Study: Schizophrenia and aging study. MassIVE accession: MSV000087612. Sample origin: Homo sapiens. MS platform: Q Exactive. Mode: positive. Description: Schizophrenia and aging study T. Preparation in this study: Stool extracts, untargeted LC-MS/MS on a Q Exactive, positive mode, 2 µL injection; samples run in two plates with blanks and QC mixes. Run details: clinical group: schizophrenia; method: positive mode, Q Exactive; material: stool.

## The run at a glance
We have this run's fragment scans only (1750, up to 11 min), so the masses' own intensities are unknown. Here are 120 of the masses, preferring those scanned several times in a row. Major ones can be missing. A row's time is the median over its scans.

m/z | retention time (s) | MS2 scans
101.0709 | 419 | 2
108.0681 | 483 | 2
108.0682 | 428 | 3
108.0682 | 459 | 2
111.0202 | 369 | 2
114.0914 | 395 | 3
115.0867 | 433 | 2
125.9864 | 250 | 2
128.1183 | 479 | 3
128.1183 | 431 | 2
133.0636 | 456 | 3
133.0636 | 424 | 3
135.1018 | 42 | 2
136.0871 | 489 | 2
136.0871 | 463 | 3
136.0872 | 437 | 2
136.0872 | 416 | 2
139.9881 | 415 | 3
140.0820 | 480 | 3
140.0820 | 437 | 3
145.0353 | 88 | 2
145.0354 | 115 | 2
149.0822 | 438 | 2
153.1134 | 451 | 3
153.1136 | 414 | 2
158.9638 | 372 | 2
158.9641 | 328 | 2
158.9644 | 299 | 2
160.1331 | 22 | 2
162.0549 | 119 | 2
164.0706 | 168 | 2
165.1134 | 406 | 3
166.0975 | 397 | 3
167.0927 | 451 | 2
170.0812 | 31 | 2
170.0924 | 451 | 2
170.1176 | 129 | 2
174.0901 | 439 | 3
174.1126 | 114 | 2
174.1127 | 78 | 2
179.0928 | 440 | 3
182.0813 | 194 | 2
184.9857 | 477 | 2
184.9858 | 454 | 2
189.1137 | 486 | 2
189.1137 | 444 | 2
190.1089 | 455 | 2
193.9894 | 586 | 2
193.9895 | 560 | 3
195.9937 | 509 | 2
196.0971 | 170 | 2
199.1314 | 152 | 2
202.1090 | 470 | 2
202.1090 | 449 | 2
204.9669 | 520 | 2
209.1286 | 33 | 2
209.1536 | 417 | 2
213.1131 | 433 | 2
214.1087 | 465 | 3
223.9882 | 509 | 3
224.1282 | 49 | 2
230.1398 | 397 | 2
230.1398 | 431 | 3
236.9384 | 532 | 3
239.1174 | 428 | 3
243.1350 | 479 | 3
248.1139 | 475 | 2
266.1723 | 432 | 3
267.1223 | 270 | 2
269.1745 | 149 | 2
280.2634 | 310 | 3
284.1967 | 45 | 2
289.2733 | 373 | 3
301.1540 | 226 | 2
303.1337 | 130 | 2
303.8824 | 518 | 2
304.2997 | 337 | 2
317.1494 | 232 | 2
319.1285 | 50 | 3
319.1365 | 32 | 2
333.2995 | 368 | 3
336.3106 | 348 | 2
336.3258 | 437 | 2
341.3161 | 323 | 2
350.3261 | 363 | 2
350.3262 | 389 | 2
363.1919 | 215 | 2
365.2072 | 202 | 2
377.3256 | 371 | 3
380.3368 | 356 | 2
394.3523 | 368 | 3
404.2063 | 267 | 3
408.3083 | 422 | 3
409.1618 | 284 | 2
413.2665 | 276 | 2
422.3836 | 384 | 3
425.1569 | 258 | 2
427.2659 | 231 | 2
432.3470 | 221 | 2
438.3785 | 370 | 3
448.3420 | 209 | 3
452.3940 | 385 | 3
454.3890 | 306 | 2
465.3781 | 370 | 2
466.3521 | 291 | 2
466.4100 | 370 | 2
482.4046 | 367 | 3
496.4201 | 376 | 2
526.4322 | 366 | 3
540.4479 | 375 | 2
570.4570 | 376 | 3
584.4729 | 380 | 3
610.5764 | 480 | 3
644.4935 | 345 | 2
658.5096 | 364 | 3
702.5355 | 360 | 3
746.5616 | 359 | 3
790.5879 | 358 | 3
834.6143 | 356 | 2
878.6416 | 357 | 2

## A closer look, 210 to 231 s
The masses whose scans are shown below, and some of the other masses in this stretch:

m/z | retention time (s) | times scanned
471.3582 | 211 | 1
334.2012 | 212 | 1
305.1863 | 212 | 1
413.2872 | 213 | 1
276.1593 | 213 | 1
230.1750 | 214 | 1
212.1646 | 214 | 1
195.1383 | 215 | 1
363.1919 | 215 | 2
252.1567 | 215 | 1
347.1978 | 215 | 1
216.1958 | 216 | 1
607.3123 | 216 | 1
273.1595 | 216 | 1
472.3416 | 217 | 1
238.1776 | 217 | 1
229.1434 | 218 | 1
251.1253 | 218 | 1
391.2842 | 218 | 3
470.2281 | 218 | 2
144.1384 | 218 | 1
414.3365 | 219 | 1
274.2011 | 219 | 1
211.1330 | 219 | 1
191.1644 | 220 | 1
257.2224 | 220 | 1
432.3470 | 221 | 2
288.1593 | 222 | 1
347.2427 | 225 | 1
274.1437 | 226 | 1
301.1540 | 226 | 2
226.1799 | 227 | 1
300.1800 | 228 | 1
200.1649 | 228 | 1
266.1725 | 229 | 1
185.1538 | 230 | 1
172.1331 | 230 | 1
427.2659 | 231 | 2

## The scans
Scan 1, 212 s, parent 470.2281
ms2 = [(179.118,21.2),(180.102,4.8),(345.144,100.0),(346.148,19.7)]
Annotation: Best ion formula, uncertain: C25H32N3O6+. This ion alone may not settle the call. (p = 0.60).
Fragment ions:
  345.144 = C18H21N2O5+
  180.102 = C10H14NO2+
  179.118 = C10H15N2O+

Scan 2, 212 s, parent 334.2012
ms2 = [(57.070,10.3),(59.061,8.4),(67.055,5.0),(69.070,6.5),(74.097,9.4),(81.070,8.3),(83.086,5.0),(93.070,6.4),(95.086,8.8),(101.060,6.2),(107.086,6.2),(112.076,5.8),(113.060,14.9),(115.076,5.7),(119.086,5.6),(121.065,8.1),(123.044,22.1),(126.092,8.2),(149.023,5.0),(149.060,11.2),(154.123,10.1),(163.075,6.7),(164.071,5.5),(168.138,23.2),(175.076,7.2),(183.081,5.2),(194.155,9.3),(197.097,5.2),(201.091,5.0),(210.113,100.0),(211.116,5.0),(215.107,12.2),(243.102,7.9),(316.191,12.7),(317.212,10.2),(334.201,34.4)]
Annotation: Ion formula C19H28NO4+; adduct and structure open. (p = 0.99).
Fragment ions:
  334.201 = precursor
  316.191 = C19H26NO3+
  215.107 = C14H15O2+
  210.113 = C11H16NO3+
  201.091 = C13H13O2+
  194.155 = C12H20NO+
  183.081 = C13H11O+
  175.076 = C11H11O2+
  168.138 = C10H18NO+
  164.071 = C9H10NO2+
  163.075 = C10H11O2+
  154.123 = C9H16NO+
  149.060 = C9H9O2+
  149.023 = C8H5O3+
  126.092 = C7H12NO+
  123.044 = C7H7O2+
  121.065 = C8H9O+
  119.086 = C9H11+
  115.076 = C6H11O2+
  113.060 = C6H9O2+
  112.076 = C6H10NO+
  107.086 = C8H11+
  101.060 = C5H9O2+
  95.086 = C7H11+
  93.070 = C7H9+
  83.086 = C6H11+
  81.070 = C6H9+
  74.097 = C4H12N+
  69.070 = C5H9+
  67.055 = C5H7+
  57.070 = C4H9+

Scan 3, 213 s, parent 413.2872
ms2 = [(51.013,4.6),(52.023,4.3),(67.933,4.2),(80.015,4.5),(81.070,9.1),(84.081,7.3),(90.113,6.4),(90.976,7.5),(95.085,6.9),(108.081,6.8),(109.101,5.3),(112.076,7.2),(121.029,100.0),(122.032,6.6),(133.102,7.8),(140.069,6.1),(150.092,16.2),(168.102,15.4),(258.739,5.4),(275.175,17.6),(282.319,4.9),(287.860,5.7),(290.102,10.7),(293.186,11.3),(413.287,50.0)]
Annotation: Low-mass fragments fit 168.102 C9H14NO2+, 150.092 C9H12NO+, 133.102 C10H13+, 112.076 C6H10NO+, 109.101 C8H13+, 108.081 C7H10N+, 95.085 C7H11+, 84.081 C5H10N+, 81.070 C6H9+.

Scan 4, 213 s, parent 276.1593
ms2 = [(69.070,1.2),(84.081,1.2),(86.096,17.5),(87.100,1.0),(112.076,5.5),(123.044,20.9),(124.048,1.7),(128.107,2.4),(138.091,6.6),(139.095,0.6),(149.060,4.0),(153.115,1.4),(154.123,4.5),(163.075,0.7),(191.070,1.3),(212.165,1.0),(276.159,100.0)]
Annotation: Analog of Piperanine (O=C(C=CCCc1ccc2c(c1)OCO2)N1CCCCC1); mass difference -12.0000, -C. Ion C16H22NO3+, neutral C16H21NO3. Treat the relationship as a lead only.
Fragment ions:
  276.159 = precursor
  191.070 = C11H11O3+
  163.075 = C10H11O2+
  154.123 = C9H16NO+
  149.060 = C9H9O2+
  138.091 = C8H12NO+
  128.107 = C7H14NO+
  123.044 = C7H7O2+
  112.076 = C6H10NO+
  86.096 = C5H12N+
  84.081 = C5H10N+
  69.070 = C5H9+

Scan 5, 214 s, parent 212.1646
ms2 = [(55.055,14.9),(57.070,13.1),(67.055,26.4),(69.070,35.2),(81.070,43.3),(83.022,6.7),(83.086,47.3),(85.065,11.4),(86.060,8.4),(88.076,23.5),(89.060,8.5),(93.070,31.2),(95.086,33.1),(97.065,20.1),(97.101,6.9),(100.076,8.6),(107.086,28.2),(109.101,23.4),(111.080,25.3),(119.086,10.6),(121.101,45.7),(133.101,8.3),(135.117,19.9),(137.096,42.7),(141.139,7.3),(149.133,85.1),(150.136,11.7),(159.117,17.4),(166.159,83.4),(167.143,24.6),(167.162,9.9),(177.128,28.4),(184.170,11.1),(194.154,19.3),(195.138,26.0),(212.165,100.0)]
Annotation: Ion formula C12H22NO2+; adduct and structure open. (p = 1.00).
Fragment ions:
  212.165 = precursor
  195.138 = C12H19O2+
  194.154 = C12H20NO+
  184.170 = C11H22NO+
  177.128 = C12H17O+
  167.143 = C11H19O+
  166.159 = C11H20N+
  159.117 = C12H15+
  149.133 = C11H17+
  137.096 = C9H13O+
  135.117 = C10H15+
  133.101 = C10H13+
  121.101 = C9H13+
  119.086 = C9H11+
  111.080 = C7H11O+
  109.101 = C8H13+
  107.086 = C8H11+
  100.076 = C5H10NO+
  97.101 = C7H13+
  97.065 = C6H9O+
  95.086 = C7H11+
  93.070 = C7H9+
  88.076 = C4H10NO+
  86.060 = C4H8NO+
  85.065 = C5H9O+
  83.086 = C6H11+
  81.070 = C6H9+
  69.070 = C5H9+
  67.055 = C5H7+
  57.070 = C4H9+
  55.055 = C4H7+

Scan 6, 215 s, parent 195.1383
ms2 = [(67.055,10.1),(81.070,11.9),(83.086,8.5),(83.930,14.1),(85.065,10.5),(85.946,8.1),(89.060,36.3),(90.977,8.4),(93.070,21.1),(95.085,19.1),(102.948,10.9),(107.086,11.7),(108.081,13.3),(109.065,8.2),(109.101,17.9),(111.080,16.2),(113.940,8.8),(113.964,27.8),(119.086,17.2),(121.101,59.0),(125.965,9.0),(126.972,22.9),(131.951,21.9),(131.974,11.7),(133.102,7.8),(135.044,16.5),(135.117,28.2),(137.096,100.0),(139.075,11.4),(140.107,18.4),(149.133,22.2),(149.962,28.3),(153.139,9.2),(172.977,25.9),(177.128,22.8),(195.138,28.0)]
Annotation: Ion formula C12H19O2+; adduct and structure open. (p = 1.00).
Fragment ions:
  195.138 = precursor
  177.128 = C12H17O+
  149.133 = C11H17+
  139.075 = C8H11O2+
  137.096 = C9H13O+
  135.117 = C10H15+
  133.102 = C10H13+
  121.101 = C9H13+
  119.086 = C9H11+
  111.080 = C7H11O+
  109.101 = C8H13+
  109.065 = C7H9O+
  107.086 = C8H11+
  95.085 = C7H11+
  93.070 = C7H9+
  85.065 = C5H9O+
  83.086 = C6H11+
  81.070 = C6H9+
  67.055 = C5H7+

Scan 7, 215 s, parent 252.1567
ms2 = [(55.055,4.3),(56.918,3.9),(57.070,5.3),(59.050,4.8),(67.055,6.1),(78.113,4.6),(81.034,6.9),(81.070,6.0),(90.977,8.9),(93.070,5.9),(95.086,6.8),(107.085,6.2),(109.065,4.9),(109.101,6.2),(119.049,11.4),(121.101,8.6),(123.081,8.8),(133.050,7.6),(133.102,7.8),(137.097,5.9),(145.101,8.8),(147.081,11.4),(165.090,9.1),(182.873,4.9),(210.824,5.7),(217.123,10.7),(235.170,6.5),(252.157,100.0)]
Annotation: Ion formula C12H23NNaO3+; adduct and structure open. This ion alone may not settle the call. (p = 0.97).
Fragment ions:
  252.157 = precursor
  147.081 = C10H11O+
  145.101 = C11H13+
  137.097 = C9H13O+
  133.102 = C10H13+
  123.081 = C8H11O+
  121.101 = C9H13+
  119.049 = C8H7O+
  109.101 = C8H13+
  109.065 = C7H9O+
  107.085 = C8H11+
  95.086 = C7H11+
  93.070 = C7H9+
  81.070 = C6H9+
  81.034 = C5H5O+
  67.055 = C5H7+
  59.050 = C3H7O+
  57.070 = C4H9+
  55.055 = C4H7+

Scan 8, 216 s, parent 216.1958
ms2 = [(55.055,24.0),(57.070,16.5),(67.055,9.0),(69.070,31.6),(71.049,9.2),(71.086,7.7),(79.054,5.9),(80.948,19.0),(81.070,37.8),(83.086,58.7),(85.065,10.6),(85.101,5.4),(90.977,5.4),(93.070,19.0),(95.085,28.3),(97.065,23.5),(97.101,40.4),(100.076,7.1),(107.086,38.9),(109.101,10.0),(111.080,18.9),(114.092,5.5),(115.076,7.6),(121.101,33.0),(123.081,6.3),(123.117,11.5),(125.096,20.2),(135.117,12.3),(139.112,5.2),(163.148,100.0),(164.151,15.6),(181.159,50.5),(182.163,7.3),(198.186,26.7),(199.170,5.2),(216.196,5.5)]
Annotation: Ion formula C12H26NO2+; adduct and structure open. (p = 1.00).
Fragment ions:
  216.196 = precursor
  199.170 = C12H23O2+
  198.186 = C12H24NO+
  181.159 = C12H21O+
  163.148 = C12H19+
  139.112 = C9H15O+
  135.117 = C10H15+
  123.117 = C9H15+
  121.101 = C9H13+
  115.076 = C6H11O2+
  114.092 = C6H12NO+
  111.080 = C7H11O+
  109.101 = C8H13+
  107.086 = C8H11+
  100.076 = C5H10NO+
  97.101 = C7H13+
  97.065 = C6H9O+
  95.085 = C7H11+
  93.070 = C7H9+
  85.101 = C6H13+
  85.065 = C5H9O+
  83.086 = C6H11+
  81.070 = C6H9+
  79.054 = C6H7+
  71.086 = C5H11+
  71.049 = C4H7O+
  69.070 = C5H9+
  67.055 = C5H7+
  57.070 = C4H9+
  55.055 = C4H7+

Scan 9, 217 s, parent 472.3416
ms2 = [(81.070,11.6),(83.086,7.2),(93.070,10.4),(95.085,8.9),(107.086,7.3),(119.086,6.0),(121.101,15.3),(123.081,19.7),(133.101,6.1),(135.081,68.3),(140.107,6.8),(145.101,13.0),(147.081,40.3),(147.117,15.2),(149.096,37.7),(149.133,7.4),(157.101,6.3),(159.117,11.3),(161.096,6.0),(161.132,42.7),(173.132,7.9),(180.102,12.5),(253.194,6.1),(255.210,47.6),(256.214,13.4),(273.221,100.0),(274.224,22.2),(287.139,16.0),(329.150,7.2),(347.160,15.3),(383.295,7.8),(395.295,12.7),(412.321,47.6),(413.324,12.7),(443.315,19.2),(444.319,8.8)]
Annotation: Ion formula C29H46NO4+; adduct and structure open. (p = 0.95).
Fragment ions:
  443.315 = C28H43O4+
  412.321 = C27H42NO2+
  395.295 = C27H39O2+
  383.295 = C26H39O2+
  273.221 = C19H29O+
  255.210 = C19H27+
  253.194 = C19H25+
  180.102 = C10H14NO2+
  173.132 = C13H17+
  161.132 = C12H17+
  161.096 = C11H13O+
  159.117 = C12H15+
  157.101 = C12H13+
  149.133 = C11H17+
  149.096 = C10H13O+
  147.117 = C11H15+
  147.081 = C10H11O+
  145.101 = C11H13+
  140.107 = C8H14NO+
  135.081 = C9H11O+
  133.101 = C10H13+
  123.081 = C8H11O+
  121.101 = C9H13+
  119.086 = C9H11+
  107.086 = C8H11+
  95.085 = C7H11+
  93.070 = C7H9+
  83.086 = C6H11+
  81.070 = C6H9+

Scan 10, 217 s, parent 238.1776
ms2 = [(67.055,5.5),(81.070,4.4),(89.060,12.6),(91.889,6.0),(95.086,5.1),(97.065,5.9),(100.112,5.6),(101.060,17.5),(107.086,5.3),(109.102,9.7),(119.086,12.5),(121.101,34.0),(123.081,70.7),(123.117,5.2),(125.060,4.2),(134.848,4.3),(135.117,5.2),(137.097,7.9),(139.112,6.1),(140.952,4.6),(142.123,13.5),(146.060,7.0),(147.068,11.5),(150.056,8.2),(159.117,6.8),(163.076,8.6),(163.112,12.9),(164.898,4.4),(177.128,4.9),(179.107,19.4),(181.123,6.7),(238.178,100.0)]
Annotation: Ion formula C12H25NNaO2+; adduct and structure open. This ion alone may not settle the call. (p = 0.98).
Fragment ions:
  238.178 = precursor
  142.123 = C8H16NO+
  139.112 = C9H15O+
  137.097 = C9H13O+
  135.117 = C10H15+
  123.117 = C9H15+
  123.081 = C8H11O+
  121.101 = C9H13+
  119.086 = C9H11+
  109.102 = C8H13+
  107.086 = C8H11+
  101.060 = C5H9O2+
  100.112 = C6H14N+
  97.065 = C6H9O+
  95.086 = C7H11+
  81.070 = C6H9+
  67.055 = C5H7+

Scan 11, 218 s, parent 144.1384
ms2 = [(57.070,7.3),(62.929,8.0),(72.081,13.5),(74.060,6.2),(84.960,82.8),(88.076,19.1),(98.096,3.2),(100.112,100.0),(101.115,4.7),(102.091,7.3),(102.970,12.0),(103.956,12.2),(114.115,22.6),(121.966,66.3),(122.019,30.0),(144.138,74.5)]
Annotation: Likely formula C8H17NO ([M+H]+, ion C8H18NO+). Much of the strong signal is not assigned to this ion.

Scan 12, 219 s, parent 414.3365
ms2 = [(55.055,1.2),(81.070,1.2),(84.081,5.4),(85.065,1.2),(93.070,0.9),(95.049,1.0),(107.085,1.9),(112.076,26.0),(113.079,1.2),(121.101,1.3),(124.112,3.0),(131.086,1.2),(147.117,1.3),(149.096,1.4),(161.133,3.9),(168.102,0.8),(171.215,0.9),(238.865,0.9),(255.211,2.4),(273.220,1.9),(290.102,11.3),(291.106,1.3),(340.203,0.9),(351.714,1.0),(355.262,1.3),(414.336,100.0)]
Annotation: Ion formula C27H44NO2+; adduct and structure open. (p = 1.00).
Fragment ions:
  414.336 = precursor
  255.211 = C19H27+
  161.133 = C12H17+
  149.096 = C10H13O+
  147.117 = C11H15+
  131.086 = C10H11+
  124.112 = C8H14N+
  121.101 = C9H13+
  112.076 = C6H10NO+
  107.085 = C8H11+
  85.065 = C5H9O+
  84.081 = C5H10N+
  81.070 = C6H9+
  55.055 = C4H7+
Ranked candidates for C27H43NO2 [M+H]+:
  12% CC1=C2CC3C(CCC4CC(O)CCC43C)C2CCC12OC1CC(C)CNC1C2C
  6% CC1C=CC2(NC1)OC1CC3C4CCC5CC(O)CCC5(C)C4CCC3(C)C1C2C (in silico)
  5% CC1CN=C(C(=O)C(C)C2CCC3C4CCC5CC(O)CCC5(C)C4CCC23C)C1
  5% CC1CNC2=C(C1)OC1CC3C4CCC5CC(O)CCC5(C)C4CCC3(C)C1C2C
  72% something else

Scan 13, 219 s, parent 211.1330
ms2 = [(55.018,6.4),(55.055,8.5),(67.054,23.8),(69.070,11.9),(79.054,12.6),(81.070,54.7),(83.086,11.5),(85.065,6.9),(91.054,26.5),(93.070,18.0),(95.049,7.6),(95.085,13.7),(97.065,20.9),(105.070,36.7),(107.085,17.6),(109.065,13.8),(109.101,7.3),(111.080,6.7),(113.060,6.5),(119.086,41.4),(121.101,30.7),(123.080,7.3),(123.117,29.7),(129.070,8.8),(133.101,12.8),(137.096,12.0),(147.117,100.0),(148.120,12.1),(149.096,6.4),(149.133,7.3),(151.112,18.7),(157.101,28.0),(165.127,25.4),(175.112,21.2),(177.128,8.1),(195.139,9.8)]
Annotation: Tentatively the lipid FA 12:2;O2 (C12H20O4, [M+H-H2O]+). (p = 0.50).
Fragment ions:
  175.112 = C12H15O+
  165.127 = C11H17O+
  157.101 = C12H13+
  151.112 = C10H15O+
  149.133 = C11H17+
  149.096 = C10H13O+
  147.117 = C11H15+
  137.096 = C9H13O+
  133.101 = C10H13+
  129.070 = C10H9+
  123.117 = C9H15+
  123.080 = C8H11O+
  121.101 = C9H13+
  119.086 = C9H11+
  113.060 = C6H9O2+
  111.080 = C7H11O+
  109.101 = C8H13+
  109.065 = C7H9O+
  107.085 = C8H11+
  105.070 = C8H9+
  97.065 = C6H9O+
  95.085 = C7H11+
  95.049 = C6H7O+
  93.070 = C7H9+
  91.054 = C7H7+
  85.065 = C5H9O+
  83.086 = C6H11+
  81.070 = C6H9+
  79.054 = C6H7+
  69.070 = C5H9+
  67.054 = C5H7+
  55.055 = C4H7+
  55.018 = C3H3O+

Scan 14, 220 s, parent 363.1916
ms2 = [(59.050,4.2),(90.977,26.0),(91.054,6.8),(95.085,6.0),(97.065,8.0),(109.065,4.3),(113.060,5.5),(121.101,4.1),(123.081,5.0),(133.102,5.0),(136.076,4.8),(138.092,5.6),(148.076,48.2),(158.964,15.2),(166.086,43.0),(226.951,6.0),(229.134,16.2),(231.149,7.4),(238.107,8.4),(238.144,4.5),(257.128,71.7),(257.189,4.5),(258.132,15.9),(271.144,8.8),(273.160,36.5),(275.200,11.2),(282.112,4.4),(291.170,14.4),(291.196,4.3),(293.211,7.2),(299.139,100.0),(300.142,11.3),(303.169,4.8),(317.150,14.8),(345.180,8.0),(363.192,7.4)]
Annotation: Likely formula C19H26N2O5 ([M+H]+, ion C19H27N2O5+). (p = 0.86).
Fragment ions:
  363.192 = precursor
  317.150 = C17H21N2O4+
  299.139 = C17H19N2O3+
  291.196 = C18H27O3+
  291.170 = C16H23N2O3+
  282.112 = C17H16NO3+
  275.200 = C18H27O2+
  273.160 = C16H21N2O2+
  271.144 = C16H19N2O2+
  257.189 = C18H25O+
  257.128 = C15H17N2O2+
  238.144 = C13H20NO3+
  238.107 = C12H16NO4+
  231.149 = C14H19N2O+
  229.134 = C14H17N2O+
  166.086 = C9H12NO2+
  148.076 = C9H10NO+
  138.092 = C8H12NO+
  136.076 = C8H10NO+
  133.102 = C10H13+
  123.081 = C8H11O+
  121.101 = C9H13+
  113.060 = C6H9O2+
  109.065 = C7H9O+
  97.065 = C6H9O+
  95.085 = C7H11+
  91.054 = C7H7+
  59.050 = C3H7O+

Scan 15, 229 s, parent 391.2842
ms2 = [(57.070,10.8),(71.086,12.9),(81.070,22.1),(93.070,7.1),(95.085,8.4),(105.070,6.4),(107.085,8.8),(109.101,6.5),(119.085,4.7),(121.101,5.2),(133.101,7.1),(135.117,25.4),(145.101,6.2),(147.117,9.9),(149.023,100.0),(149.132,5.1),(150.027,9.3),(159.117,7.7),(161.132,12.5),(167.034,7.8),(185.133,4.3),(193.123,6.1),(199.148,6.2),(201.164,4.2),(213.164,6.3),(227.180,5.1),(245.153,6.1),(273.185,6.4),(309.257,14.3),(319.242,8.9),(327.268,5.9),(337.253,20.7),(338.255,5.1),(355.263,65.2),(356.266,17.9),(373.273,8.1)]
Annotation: Ion formula C24H39O4+; adduct and structure open. (p = 0.98).
Fragment ions:
  373.273 = C24H37O3+
  355.263 = C24H35O2+
  337.253 = C24H33O+
  327.268 = C23H35O+
  319.242 = C24H31+
  309.257 = C23H33+
  273.185 = C18H25O2+
  245.153 = C16H21O2+
  227.180 = C17H23+
  213.164 = C16H21+
  201.164 = C15H21+
  199.148 = C15H19+
  193.123 = C12H17O2+
  185.133 = C14H17+
  167.034 = C8H7O4+
  161.132 = C12H17+
  159.117 = C12H15+
  149.132 = C11H17+
  149.023 = C8H5O3+
  147.117 = C11H15+
  145.101 = C11H13+
  135.117 = C10H15+
  133.101 = C10H13+
  121.101 = C9H13+
  119.085 = C9H11+
  109.101 = C8H13+
  107.085 = C8H11+
  105.070 = C8H9+
  95.085 = C7H11+
  93.070 = C7H9+
  81.070 = C6H9+
  71.086 = C5H11+
  57.070 = C4H9+

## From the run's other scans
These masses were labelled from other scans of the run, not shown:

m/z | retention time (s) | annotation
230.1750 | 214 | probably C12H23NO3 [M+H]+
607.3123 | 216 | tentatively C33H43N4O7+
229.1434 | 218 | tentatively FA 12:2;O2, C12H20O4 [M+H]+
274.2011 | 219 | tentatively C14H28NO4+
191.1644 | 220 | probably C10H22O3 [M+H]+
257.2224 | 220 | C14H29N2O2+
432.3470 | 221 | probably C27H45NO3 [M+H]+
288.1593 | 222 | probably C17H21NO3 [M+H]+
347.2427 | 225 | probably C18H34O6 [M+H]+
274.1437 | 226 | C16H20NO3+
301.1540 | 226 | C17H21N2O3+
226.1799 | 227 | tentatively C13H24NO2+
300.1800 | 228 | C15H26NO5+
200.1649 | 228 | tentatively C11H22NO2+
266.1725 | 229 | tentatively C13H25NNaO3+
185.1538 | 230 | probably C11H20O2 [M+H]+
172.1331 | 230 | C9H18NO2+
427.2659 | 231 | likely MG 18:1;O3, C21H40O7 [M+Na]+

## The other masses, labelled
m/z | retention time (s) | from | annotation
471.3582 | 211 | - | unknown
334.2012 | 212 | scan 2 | C19H28NO4+
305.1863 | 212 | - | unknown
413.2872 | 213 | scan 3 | unknown
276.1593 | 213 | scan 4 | C16H22NO3+
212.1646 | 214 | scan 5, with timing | probably [M+H-H2O]+ of the molecule that gives 230.1750 (C12H23NO3)
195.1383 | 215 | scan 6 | C12H19O2+
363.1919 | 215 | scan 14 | probably C19H26N2O5 [M+H]+
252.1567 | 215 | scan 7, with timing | probably [M+Na]+ of the molecule that gives 230.1750 (C12H23NO3)
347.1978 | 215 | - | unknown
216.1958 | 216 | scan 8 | C12H26NO2+
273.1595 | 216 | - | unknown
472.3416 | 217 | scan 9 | C29H46NO4+
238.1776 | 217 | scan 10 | probably C12H25NNaO2+
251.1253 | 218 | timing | probably [M+Na]+ of the molecule that gives 229.1434 (tentatively FA 12:2;O2)
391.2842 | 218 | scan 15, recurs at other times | C24H39O4+ (perhaps background, or a peak's tail)
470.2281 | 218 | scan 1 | tentatively C25H32N3O6+
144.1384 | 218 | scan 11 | probably C8H17NO [M+H]+ (the spectrum may be mixed)
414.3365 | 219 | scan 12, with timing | probably [M+H-H2O]+ of the molecule that gives 432.3470 (C27H45NO3)
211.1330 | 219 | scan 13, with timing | probably [M+H-H2O]+ of the molecule that gives 229.1434 (tentatively FA 12:2;O2)

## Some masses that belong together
- At 214 s, 3 masses probably come from one molecule, C12H23NO3: 230.1750 [M+H]+, 252.1567 [M+Na]+ and 212.1646 [M+H-H2O]+.
- At 218 s, 3 masses probably come from one molecule, tentatively FA 12:2;O2 (C12H20O4): 229.1434 [M+H]+, 251.1253 [M+Na]+ and 211.1330 [M+H-H2O]+.
- At 221 s, 2 masses probably come from one molecule, C27H45NO3: 432.3470 [M+H]+ and 414.3365 [M+H-H2O]+.